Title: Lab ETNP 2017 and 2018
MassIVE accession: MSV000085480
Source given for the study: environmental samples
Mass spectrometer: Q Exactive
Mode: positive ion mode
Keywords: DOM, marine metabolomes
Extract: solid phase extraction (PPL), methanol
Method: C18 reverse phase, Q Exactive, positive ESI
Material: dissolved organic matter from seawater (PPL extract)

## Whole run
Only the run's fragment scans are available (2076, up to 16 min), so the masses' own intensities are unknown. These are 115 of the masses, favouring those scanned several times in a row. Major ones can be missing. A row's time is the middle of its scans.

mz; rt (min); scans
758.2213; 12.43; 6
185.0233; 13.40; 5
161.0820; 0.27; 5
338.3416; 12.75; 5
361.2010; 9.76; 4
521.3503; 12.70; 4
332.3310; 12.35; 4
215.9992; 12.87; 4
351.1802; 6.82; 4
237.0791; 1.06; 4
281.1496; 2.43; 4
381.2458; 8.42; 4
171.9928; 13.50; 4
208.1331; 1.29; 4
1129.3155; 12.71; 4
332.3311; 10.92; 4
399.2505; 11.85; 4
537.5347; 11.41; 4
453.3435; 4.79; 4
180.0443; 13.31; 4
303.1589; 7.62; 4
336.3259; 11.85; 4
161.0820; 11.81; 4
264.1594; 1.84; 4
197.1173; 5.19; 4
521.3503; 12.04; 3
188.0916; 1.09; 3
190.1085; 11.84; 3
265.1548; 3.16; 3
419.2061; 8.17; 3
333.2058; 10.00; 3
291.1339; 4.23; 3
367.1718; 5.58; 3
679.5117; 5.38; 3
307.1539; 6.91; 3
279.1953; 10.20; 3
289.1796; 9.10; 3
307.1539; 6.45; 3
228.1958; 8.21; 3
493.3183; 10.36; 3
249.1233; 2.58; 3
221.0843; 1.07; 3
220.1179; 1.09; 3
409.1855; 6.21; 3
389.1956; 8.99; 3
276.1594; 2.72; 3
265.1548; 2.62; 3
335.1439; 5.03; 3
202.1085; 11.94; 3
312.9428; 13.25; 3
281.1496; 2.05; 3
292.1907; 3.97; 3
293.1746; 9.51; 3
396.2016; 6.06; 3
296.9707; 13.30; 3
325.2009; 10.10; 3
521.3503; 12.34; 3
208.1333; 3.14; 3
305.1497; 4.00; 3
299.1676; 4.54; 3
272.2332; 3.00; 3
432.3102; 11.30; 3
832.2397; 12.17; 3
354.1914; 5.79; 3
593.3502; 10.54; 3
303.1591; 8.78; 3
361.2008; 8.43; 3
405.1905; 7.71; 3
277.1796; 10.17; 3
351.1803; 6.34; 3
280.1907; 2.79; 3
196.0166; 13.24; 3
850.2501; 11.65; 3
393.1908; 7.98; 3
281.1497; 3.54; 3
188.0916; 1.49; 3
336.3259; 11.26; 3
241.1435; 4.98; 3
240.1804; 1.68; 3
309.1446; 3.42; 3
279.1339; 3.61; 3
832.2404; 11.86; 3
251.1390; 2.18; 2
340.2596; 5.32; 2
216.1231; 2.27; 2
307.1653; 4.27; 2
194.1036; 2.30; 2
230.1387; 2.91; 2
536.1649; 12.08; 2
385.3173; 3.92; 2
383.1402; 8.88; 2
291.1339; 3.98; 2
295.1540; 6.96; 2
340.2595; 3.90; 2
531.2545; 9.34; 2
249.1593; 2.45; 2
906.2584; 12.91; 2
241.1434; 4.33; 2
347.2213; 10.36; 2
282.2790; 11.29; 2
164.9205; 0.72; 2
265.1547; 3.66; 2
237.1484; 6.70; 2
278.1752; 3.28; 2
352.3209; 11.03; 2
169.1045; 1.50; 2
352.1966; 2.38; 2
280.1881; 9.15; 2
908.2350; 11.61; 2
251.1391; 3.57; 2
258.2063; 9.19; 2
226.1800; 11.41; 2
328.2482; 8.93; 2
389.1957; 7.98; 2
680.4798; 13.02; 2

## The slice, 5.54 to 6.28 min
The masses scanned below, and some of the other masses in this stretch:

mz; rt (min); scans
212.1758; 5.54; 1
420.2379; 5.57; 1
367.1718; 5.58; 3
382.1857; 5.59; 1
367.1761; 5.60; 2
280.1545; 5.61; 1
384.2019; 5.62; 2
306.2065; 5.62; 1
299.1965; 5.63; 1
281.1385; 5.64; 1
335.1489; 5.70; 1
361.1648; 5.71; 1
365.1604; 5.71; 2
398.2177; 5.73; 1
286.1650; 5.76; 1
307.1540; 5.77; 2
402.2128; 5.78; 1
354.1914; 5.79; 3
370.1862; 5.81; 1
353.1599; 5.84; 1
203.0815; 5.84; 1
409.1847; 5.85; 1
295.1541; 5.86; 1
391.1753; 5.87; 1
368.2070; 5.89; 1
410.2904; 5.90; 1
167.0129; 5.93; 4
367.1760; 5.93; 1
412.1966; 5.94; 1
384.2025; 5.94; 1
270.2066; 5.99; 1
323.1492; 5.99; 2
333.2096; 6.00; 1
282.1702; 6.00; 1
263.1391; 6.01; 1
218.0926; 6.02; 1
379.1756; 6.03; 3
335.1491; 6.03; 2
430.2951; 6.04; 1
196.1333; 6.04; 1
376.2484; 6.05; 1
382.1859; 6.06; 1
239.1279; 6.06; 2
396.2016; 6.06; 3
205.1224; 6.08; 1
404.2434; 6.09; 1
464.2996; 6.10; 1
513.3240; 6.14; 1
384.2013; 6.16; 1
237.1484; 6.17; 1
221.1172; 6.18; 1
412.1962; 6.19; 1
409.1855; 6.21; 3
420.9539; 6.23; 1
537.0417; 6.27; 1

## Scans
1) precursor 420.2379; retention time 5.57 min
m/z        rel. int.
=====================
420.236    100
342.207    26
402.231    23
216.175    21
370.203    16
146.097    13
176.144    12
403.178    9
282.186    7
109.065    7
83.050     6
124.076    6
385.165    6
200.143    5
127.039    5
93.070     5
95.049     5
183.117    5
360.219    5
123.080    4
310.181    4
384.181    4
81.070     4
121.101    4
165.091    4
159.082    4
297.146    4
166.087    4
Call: Likely formula C23H33NO6 ([M+H]+, ion C23H34NO6+). (p = 0.83).
Peaks:
  81.070 C6H9+
  83.050 C5H7O+
  93.070 C7H9+
  95.049 C6H7O+
  109.065 C7H9O+
  123.080 C8H11O+
  124.076 C7H10NO+
  127.039 C6H7O3+
  146.097 C10H12N+
  165.091 C10H13O2+
  166.087 C9H12NO2+
  176.144 C12H18N+
  183.117 C14H15+
  200.143 C14H18N+
  216.175 C15H22N+
  282.186 C19H24NO+
  342.207 C21H28NO3+ (C2H6O3 lost)
  420.236 C23H34NO6+ precursor

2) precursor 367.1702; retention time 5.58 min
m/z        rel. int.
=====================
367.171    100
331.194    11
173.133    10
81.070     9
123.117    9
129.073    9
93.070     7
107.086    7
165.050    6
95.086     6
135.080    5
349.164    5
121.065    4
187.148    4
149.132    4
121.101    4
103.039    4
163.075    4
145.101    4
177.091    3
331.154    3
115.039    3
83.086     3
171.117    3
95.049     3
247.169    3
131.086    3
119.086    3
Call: Precursor loses HCl to 331.194. By mass alone: 173.133 C13H17+, 171.117 C13H15+, 149.132 C11H17+, 145.101 C11H13+, 135.080 C9H11O+, 131.086 C10H11+, 123.117 C9H15+, 121.065 C8H9O+, 119.086 C9H11+, 115.039 C5H7O3+, 107.086 C8H11+, 103.039 C4H7O3+, 95.086 C7H11+, 95.049 C6H7O+, 93.070 C7H9+, 83.086 C6H11+, 81.070 C6H9+. Formula: undetermined. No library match.

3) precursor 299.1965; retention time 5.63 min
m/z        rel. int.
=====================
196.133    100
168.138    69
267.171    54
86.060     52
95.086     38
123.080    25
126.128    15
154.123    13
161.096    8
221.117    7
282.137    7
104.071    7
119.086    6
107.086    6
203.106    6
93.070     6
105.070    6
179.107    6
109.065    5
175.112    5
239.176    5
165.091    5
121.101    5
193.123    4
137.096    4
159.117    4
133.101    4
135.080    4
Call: Best ion formula, uncertain: C15H27N2O4+. Another ion of the same compound would help confirm this. (p = 0.77).
Peaks:
  86.060 C4H8NO+
  93.070 C7H9+
  95.086 C7H11+
  104.071 C4H10NO2+
  105.070 C8H9+
  107.086 C8H11+
  109.065 C7H9O+
  119.086 C9H11+
  123.080 C8H11O+
  126.128 C8H16N+
  133.101 C10H13+
  135.080 C9H11O+
  137.096 C9H13O+
  154.123 C9H16NO+
  159.117 C12H15+
  161.096 C11H13O+
  165.091 C10H13O2+
  168.138 C10H18NO+
  175.112 C12H15O+
  179.107 C11H15O2+
  193.123 C12H17O2+
  196.133 C11H18NO2+
  203.106 C13H15O2+
  221.117 C13H17O3+
  239.176 C13H23N2O2+ (C2H4O2 lost)
  267.171 C14H23N2O3+ (CH4O lost)

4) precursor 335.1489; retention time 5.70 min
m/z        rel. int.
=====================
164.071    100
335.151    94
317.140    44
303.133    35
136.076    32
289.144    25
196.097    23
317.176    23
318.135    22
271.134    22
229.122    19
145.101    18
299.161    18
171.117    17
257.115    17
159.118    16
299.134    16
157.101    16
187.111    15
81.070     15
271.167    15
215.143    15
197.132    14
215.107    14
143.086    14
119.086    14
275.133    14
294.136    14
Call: Probably not a sample metabolite as such: calcium adduct ion, CaC12H27N2O6+. (p = 0.52)

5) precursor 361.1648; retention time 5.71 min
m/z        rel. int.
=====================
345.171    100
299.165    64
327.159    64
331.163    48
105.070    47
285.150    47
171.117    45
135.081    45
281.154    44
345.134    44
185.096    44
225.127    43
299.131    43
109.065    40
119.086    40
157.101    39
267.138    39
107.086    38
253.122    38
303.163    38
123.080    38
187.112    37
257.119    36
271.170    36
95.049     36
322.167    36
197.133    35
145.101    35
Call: Best ion formula, uncertain: C20H25O6+. (p = 0.86).
Peaks:
  95.049 C6H7O+
  105.070 C8H9+
  107.086 C8H11+
  109.065 C7H9O+
  119.086 C9H11+
  123.080 C8H11O+
  135.081 C9H11O+
  145.101 C11H13+
  157.101 C12H13+
  171.117 C13H15+
  185.096 C13H13O+
  187.112 C13H15O+
  197.133 C15H17+
  225.127 C16H17O+
  253.122 C17H17O2+
  267.138 C18H19O2+ (C2H6O4 lost)
  271.170 C18H23O2+ (C2H2O4 lost)
  281.154 C19H21O2+ (CH4O4 lost)
  299.165 C19H23O3+ (CH2O3 lost)
  345.134 C19H21O6+ (CH4 lost)

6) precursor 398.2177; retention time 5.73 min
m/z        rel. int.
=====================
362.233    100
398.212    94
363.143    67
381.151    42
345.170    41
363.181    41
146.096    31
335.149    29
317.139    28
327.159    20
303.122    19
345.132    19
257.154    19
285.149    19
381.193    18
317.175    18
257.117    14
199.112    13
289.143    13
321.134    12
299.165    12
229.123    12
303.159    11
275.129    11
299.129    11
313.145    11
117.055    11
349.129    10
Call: Precursor loses H2O + NH3 to 363.181. By mass alone: 146.096 C10H12N+, 117.055 C5H9O3+. Formula: undetermined. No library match.

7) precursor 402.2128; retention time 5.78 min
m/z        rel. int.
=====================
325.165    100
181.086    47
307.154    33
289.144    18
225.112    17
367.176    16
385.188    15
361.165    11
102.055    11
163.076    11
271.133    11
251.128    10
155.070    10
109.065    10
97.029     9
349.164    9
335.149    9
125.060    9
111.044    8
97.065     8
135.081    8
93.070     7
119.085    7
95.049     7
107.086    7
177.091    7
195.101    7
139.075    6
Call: Precursor loses H2O + NH3 to 367.176. Tentative formulas, best first: C19H32NO8+ 0.76. Assuming C19H32NO8+: assigned ions: 367.176 C19H27O7+, 349.164 C19H25O6+, 335.149 C18H23O6+, 325.165 C17H25O6+, 307.154 C17H23O5+, 289.144 C17H21O4+, 271.133 C17H19O3+, 251.128 C14H19O4+, 225.112 C12H17O4+, 195.101 C11H15O3+, 181.086 C10H13O3+, 177.091 C11H13O2+, 163.076 C10H11O2+, 155.070 C8H11O3+, 139.075 C8H11O2+, 135.081 C9H11O+, 125.060 C7H9O2+, 119.085 C9H11+, 111.044 C6H7O2+, 109.065 C7H9O+, 107.086 C8H11+, 97.065 C6H9O+, 97.029 C5H5O2+, 95.049 C6H7O+, 93.070 C7H9+. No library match.

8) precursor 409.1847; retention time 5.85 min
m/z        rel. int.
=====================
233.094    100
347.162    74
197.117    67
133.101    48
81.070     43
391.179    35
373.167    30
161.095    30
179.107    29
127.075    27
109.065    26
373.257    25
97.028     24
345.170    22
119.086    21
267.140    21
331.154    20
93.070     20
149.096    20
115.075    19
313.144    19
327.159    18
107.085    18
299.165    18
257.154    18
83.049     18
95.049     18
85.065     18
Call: Precursor loses CH2O2 + H2O to 345.170. By mass alone: 149.096 C10H13O+, 133.101 C10H13+, 127.075 C7H11O2+, 119.086 C9H11+, 115.075 C6H11O2+, 109.065 C7H9O+, 107.085 C8H11+, 97.028 C5H5O2+, 95.049 C6H7O+, 93.070 C7H9+, 85.065 C5H9O+, 83.049 C5H7O+, 81.070 C6H9+. Formula: undetermined. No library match.

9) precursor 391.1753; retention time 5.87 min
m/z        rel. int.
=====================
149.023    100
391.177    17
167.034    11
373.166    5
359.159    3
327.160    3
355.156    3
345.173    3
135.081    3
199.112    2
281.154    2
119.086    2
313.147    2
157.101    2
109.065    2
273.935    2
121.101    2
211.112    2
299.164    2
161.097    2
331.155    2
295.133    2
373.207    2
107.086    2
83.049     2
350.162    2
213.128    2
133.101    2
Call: Likely formula C21H26O7 ([M+H]+, ion C21H27O7+). A better scan would help confirm this. (p = 0.77).
Peaks:
  149.023 C8H5O3+
  167.034 C8H7O4+
  391.177 C21H27O7+ precursor

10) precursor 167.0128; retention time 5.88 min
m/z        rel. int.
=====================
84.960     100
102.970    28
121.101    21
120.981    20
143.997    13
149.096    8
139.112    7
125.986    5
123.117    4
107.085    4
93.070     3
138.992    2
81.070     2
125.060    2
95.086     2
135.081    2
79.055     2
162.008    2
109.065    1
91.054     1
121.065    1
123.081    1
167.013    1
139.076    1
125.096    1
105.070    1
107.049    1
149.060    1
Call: Likely inorganic or metal-containing ion. A better scan would help confirm this. (p = 0.78)

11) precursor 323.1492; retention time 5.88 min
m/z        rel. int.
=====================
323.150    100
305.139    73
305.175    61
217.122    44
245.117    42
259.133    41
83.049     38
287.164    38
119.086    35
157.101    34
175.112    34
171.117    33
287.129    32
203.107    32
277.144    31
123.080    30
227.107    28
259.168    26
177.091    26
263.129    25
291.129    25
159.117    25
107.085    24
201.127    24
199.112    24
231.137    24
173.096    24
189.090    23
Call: Likely formula C17H22O6 ([M+H]+, ion C17H23O6+). (p = 0.88).
Peaks:
  83.049 C5H7O+
  107.085 C8H11+
  119.086 C9H11+
  123.080 C8H11O+
  157.101 C12H13+
  159.117 C12H15+
  171.117 C13H15+
  173.096 C12H13O+
  175.112 C12H15O+
  177.091 C11H13O2+
  189.090 C12H13O2+
  199.112 C14H15O+
  201.127 C14H17O+
  203.107 C13H15O2+
  217.122 C14H17O2+
  227.107 C15H15O2+
  231.137 C15H19O2+ (C2H4O4 lost)
  245.117 C15H17O3+ (C2H6O3 lost)
  259.133 C16H19O3+ (CH2O2 + H2O lost)
  277.144 C16H21O4+ (CH2O2 lost)
  287.129 C17H19O4+ (2 H2O lost)
  305.139 C17H21O5+ (H2O lost)
  323.150 C17H23O6+ precursor

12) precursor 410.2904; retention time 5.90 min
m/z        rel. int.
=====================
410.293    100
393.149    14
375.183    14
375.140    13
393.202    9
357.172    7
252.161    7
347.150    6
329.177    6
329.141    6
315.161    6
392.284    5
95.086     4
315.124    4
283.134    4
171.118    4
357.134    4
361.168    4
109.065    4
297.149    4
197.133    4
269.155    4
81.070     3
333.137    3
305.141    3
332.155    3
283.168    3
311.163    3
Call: By mass alone: 109.065 C7H9O+, 95.086 C7H11+, 81.070 C6H9+. Formula: undetermined. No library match.

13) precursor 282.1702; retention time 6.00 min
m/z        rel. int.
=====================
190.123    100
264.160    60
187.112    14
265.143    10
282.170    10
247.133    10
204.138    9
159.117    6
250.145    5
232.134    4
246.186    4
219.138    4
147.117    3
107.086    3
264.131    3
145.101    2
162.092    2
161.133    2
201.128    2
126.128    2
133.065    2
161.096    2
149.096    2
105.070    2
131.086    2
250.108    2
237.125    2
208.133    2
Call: Composition C15H24NO4+; not identified further. (p = 1.00).
Peaks:
  159.117 C12H15+
  187.112 C13H15O+
  190.123 C12H16NO+ (C3H8O3 lost)
  204.138 C13H18NO+ (C2H6O3 lost)
  219.138 C14H19O2+ (CH5NO2 lost)
  232.134 C14H18NO2+
  247.133 C15H19O3+ (H2O + NH3 lost)
  264.160 C15H22NO3+ (H2O lost)
  265.143 C15H21O4+ (NH3 lost)
  282.170 C15H24NO4+ precursor

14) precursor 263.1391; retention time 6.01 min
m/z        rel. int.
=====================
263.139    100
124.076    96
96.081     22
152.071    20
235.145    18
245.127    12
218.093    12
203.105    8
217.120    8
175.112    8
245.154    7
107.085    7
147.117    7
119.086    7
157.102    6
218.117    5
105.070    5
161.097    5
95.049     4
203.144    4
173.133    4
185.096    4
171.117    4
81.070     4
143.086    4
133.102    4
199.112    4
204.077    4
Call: Best ion formula, uncertain: C14H19N2O3+. (p = 0.80).
Peaks:
  81.070 C6H9+
  95.049 C6H7O+
  96.081 C6H10N+
  105.070 C8H9+
  107.085 C8H11+
  119.086 C9H11+
  124.076 C7H10NO+
  133.102 C10H13+
  143.086 C11H11+
  147.117 C11H15+
  152.071 C8H10NO2+
  157.102 C12H13+
  161.097 C11H13O+
  171.117 C13H15+ (CH4N2O3 lost)
  173.133 C13H17+ (CH2N2O3 lost)
  175.112 C12H15O+ (C2H4N2O2 lost)
  185.096 C13H13O+ (CH6N2O2 lost)
  218.117 C13H16NO2+ (CH3NO lost)
  263.139 C14H19N2O3+ precursor

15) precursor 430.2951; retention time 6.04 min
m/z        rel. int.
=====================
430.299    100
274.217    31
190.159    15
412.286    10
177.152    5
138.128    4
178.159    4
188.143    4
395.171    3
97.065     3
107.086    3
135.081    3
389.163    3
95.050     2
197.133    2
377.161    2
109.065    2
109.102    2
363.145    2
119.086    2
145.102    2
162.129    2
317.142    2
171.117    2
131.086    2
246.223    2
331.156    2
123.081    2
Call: By mass alone: 171.117 C13H15+, 138.128 C9H16N+, 135.081 C9H11O+, 131.086 C10H11+, 123.081 C8H11O+, 119.086 C9H11+, 109.102 C8H13+, 107.086 C8H11+, 97.065 C6H9O+. Formula: undetermined. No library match.

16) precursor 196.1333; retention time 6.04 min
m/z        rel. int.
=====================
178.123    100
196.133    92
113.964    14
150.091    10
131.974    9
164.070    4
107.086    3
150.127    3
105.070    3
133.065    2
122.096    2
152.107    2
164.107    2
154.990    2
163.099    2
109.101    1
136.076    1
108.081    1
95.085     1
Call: Composition C11H18NO2+; not identified further. (p = 1.00).
Peaks:
  150.091 C9H12NO+ (C2H6O lost)
  178.123 C11H16NO+ (H2O lost)
  196.133 C11H18NO2+ precursor

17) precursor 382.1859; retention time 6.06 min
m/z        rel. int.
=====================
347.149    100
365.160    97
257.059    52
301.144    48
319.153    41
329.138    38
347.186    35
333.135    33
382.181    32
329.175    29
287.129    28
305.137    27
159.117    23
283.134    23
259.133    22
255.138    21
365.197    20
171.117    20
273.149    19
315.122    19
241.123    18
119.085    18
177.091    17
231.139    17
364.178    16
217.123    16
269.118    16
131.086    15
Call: Likely formula C19H24O7 ([M+NH4]+, ion C19H28NO7+). (p = 0.96).
Peaks:
  119.085 C9H11+
  131.086 C10H11+
  159.117 C12H15+
  171.117 C13H15+
  177.091 C11H13O2+
  217.123 C14H17O2+
  231.139 C15H19O2+
  241.123 C16H17O2+
  255.138 C17H19O2+
  259.133 C16H19O3+
  273.149 C17H21O3+
  283.134 C18H19O3+
  287.129 C17H19O4+
  301.144 C18H21O4+
  315.122 C18H19O5+
  319.153 C18H23O5+ (CH5NO2 lost)
  329.138 C19H21O5+ (2 H2O + NH3 lost)
  347.149 C19H23O6+ (H2O + NH3 lost)
  365.160 C19H25O7+ (NH3 lost)

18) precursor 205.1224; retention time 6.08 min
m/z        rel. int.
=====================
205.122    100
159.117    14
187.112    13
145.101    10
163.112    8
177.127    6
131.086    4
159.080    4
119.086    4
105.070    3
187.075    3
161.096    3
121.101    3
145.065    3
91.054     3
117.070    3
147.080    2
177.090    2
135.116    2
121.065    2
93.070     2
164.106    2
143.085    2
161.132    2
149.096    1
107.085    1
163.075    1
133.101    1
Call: Composition C13H17O2+; not identified further. (p = 1.00).
Peaks:
  91.054 C7H7+
  93.070 C7H9+
  105.070 C8H9+
  107.085 C8H11+ (C5H6O2 lost)
  117.070 C9H9+ (C4H8O2 lost)
  119.086 C9H11+ (C4H6O2 lost)
  121.065 C8H9O+ (C5H8O lost)
  131.086 C10H11+ (C3H6O2 lost)
  133.101 C10H13+ (C3H4O2 lost)
  135.116 C10H15+ (C3H2O2 lost)
  143.085 C11H11+ (C2H6O2 lost)
  145.065 C10H9O+ (C3H8O lost)
  145.101 C11H13+ (C2H4O2 lost)
  147.080 C10H11O+ (C3H6O lost)
  149.096 C10H13O+ (C3H4O lost)
  159.080 C11H11O+ (C2H6O lost)
  159.117 C12H15+ (CH2O2 lost)
  161.096 C11H13O+ (C2H4O lost)
  161.132 C12H17+ (CO2 lost)
  163.075 C10H11O2+ (C3H6 lost)
  163.112 C11H15O+ (C2H2O lost)
  177.090 C11H13O2+ (C2H4 lost)
  177.127 C12H17O+ (CO lost)
  187.112 C13H15O+ (H2O lost)
  205.122 C13H17O2+ precursor

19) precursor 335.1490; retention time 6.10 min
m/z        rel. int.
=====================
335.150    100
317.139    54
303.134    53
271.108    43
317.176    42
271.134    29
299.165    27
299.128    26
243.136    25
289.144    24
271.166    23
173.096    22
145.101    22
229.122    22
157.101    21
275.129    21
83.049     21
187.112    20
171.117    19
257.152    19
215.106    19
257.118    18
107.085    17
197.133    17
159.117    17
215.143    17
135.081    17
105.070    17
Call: Composition C18H23O6+; not identified further. (p = 0.94).
Peaks:
  83.049 C5H7O+
  105.070 C8H9+
  107.085 C8H11+
  135.081 C9H11O+
  145.101 C11H13+
  157.101 C12H13+
  159.117 C12H15+
  171.117 C13H15+
  173.096 C12H13O+
  187.112 C13H15O+
  197.133 C15H17+
  215.106 C14H15O2+
  215.143 C15H19O+
  229.122 C15H17O2+
  257.118 C16H17O3+ (C2H6O3 lost)
  289.144 C17H21O4+ (CH2O2 lost)
  299.128 C18H19O4+ (2 H2O lost)
  317.139 C18H21O5+ (H2O lost)
  335.150 C18H23O6+ precursor

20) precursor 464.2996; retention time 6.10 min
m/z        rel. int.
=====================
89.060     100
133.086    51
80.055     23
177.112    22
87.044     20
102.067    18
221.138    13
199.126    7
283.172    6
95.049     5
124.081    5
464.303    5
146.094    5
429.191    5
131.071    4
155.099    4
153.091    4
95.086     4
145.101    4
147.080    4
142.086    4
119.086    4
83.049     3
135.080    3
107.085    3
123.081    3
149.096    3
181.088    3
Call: By mass alone: 133.086 C6H13O3+, 95.049 C6H7O+, 89.060 C4H9O2+, 87.044 C4H7O2+. Commonly read as 133.086 (polyethylene glycol unit), 89.060 (polyethylene glycol unit), though other structures fit. Tentative formulas, best first: C26H42NO6+ 0.16. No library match.

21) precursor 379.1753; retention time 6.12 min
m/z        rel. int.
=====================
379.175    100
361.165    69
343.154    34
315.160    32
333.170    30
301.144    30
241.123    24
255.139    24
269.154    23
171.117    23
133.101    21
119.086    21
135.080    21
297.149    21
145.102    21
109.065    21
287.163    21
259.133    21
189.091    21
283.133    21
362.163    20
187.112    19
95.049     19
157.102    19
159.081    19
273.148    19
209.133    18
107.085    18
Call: Likely formula C20H26O7 ([M+H]+, ion C20H27O7+). (p = 0.91).
Peaks:
  95.049 C6H7O+
  107.085 C8H11+
  109.065 C7H9O+
  119.086 C9H11+
  133.101 C10H13+
  135.080 C9H11O+
  145.102 C11H13+
  157.102 C12H13+
  159.081 C11H11O+
  171.117 C13H15+
  187.112 C13H15O+
  189.091 C12H13O2+
  209.133 C16H17+
  241.123 C16H17O2+
  255.139 C17H19O2+
  259.133 C16H19O3+
  269.154 C18H21O2+
  273.148 C17H21O3+
  283.133 C18H19O3+
  287.163 C18H23O3+ (C2H4O4 lost)
  297.149 C19H21O3+
  301.144 C18H21O4+ (C2H6O3 lost)
  333.170 C19H25O5+ (CH2O2 lost)
  343.154 C20H23O5+ (2 H2O lost)
  361.165 C20H25O6+ (H2O lost)
  379.175 C20H27O7+ precursor

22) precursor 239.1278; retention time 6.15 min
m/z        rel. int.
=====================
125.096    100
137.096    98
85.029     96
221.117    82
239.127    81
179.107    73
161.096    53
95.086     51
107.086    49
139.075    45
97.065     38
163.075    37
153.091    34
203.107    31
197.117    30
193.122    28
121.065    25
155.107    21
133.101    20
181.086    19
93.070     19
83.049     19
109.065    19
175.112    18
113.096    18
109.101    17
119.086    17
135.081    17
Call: Likely formula C13H18O4 ([M+H]+, ion C13H19O4+). (p = 0.96).
Peaks:
  83.049 C5H7O+
  85.029 C4H5O2+
  93.070 C7H9+
  95.086 C7H11+
  97.065 C6H9O+
  107.086 C8H11+
  109.065 C7H9O+
  109.101 C8H13+
  113.096 C7H13O+
  119.086 C9H11+
  121.065 C8H9O+
  125.096 C8H13O+
  133.101 C10H13+
  135.081 C9H11O+
  137.096 C9H13O+
  139.075 C8H11O2+
  153.091 C9H13O2+ (C4H6O2 lost)
  155.107 C9H15O2+ (C4H4O2 lost)
  161.096 C11H13O+ (C2H6O3 lost)
  163.075 C10H11O2+ (C3H8O2 lost)
  175.112 C12H15O+ (CH2O2 + H2O lost)
  179.107 C11H15O2+ (C2H4O2 lost)
  181.086 C10H13O3+ (C3H6O lost)
  193.122 C12H17O2+ (CH2O2 lost)
  197.117 C11H17O3+ (C2H2O lost)
  203.107 C13H15O2+ (2 H2O lost)
  221.117 C13H17O3+ (H2O lost)
  239.127 C13H19O4+ precursor

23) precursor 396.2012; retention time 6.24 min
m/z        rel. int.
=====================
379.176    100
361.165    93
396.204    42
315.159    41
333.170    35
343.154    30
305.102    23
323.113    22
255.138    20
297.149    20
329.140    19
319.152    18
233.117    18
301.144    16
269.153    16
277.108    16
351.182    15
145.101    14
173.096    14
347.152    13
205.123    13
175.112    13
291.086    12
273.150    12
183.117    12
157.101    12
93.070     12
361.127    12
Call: Likely formula C20H26O7 ([M+NH4]+, ion C20H30NO7+). (p = 0.93).
Peaks:
  93.070 C7H9+
  145.101 C11H13+
  157.101 C12H13+
  173.096 C12H13O+
  175.112 C12H15O+
  183.117 C14H15+
  205.123 C13H17O2+
  233.117 C14H17O3+
  255.138 C17H19O2+
  269.153 C18H21O2+
  273.150 C17H21O3+
  277.108 C15H17O5+
  297.149 C19H21O3+
  301.144 C18H21O4+
  315.159 C19H23O4+
  323.113 C16H19O7+ (C4H11N lost)
  333.170 C19H25O5+ (CH5NO2 lost)
  343.154 C20H23O5+ (2 H2O + NH3 lost)
  361.165 C20H25O6+ (H2O + NH3 lost)
  396.204 C20H30NO7+ precursor

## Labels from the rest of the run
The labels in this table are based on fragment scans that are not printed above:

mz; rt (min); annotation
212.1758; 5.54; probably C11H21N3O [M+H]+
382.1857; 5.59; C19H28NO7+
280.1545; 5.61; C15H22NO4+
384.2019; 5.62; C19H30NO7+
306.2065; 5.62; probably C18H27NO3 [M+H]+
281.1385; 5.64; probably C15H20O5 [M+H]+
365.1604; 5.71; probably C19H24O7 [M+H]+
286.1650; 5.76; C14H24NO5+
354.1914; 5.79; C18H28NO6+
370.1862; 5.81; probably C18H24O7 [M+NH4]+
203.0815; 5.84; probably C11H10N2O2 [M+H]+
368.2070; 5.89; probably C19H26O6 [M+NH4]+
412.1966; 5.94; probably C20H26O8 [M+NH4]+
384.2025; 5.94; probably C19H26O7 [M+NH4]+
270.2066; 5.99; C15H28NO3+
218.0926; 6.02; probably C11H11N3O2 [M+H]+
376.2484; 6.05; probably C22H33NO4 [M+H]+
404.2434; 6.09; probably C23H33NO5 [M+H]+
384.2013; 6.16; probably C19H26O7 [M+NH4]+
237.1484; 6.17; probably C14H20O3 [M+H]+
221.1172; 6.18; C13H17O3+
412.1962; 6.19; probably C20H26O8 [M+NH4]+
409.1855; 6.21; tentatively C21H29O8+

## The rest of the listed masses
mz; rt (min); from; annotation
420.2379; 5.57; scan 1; probably C23H33NO6 [M+H]+
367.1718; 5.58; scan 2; unknown
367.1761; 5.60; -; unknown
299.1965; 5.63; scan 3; tentatively C15H27N2O4+
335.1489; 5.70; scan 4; probably a calcium adduct ion
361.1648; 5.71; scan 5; tentatively C20H25O6+
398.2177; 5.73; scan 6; unknown
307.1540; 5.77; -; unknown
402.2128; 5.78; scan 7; unknown
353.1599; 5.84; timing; probably [M+H]+ of the molecule that gives 370.1862 (C18H24O7)
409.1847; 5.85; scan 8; unknown
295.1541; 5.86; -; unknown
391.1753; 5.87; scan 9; probably C21H26O7 [M+H]+
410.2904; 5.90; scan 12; unknown
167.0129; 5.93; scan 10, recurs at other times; probably an inorganic or metal-containing ion (perhaps background, or a peak's tail)
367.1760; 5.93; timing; probably [M+H]+ of the molecule that gives 384.2025 (C19H26O7)
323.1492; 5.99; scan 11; probably C17H22O6 [M+H]+
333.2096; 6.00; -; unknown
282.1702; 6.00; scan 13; C15H24NO4+
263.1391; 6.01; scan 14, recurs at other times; tentatively C14H19N2O3+ (perhaps background, or a peak's tail)
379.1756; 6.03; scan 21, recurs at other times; probably C20H26O7 [M+H]+ (perhaps background, or a peak's tail)
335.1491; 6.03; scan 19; C18H23O6+
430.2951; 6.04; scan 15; unknown
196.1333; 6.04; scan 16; C11H18NO2+
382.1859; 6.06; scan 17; probably C19H24O7 [M+NH4]+
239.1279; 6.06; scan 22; probably C13H18O4 [M+H]+
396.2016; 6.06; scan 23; probably C20H26O7 [M+NH4]+
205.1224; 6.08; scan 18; C13H17O2+
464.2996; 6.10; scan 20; unknown
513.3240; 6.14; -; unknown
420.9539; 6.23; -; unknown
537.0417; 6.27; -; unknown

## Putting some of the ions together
- At 5.81 min, 2 masses probably come from one molecule, C18H24O7: 370.1862 [M+NH4]+ and 353.1599 [M+H]+.
- At 5.94 min, 2 masses probably come from one molecule, C19H26O7: 384.2025 [M+NH4]+ and 367.1760 [M+H]+.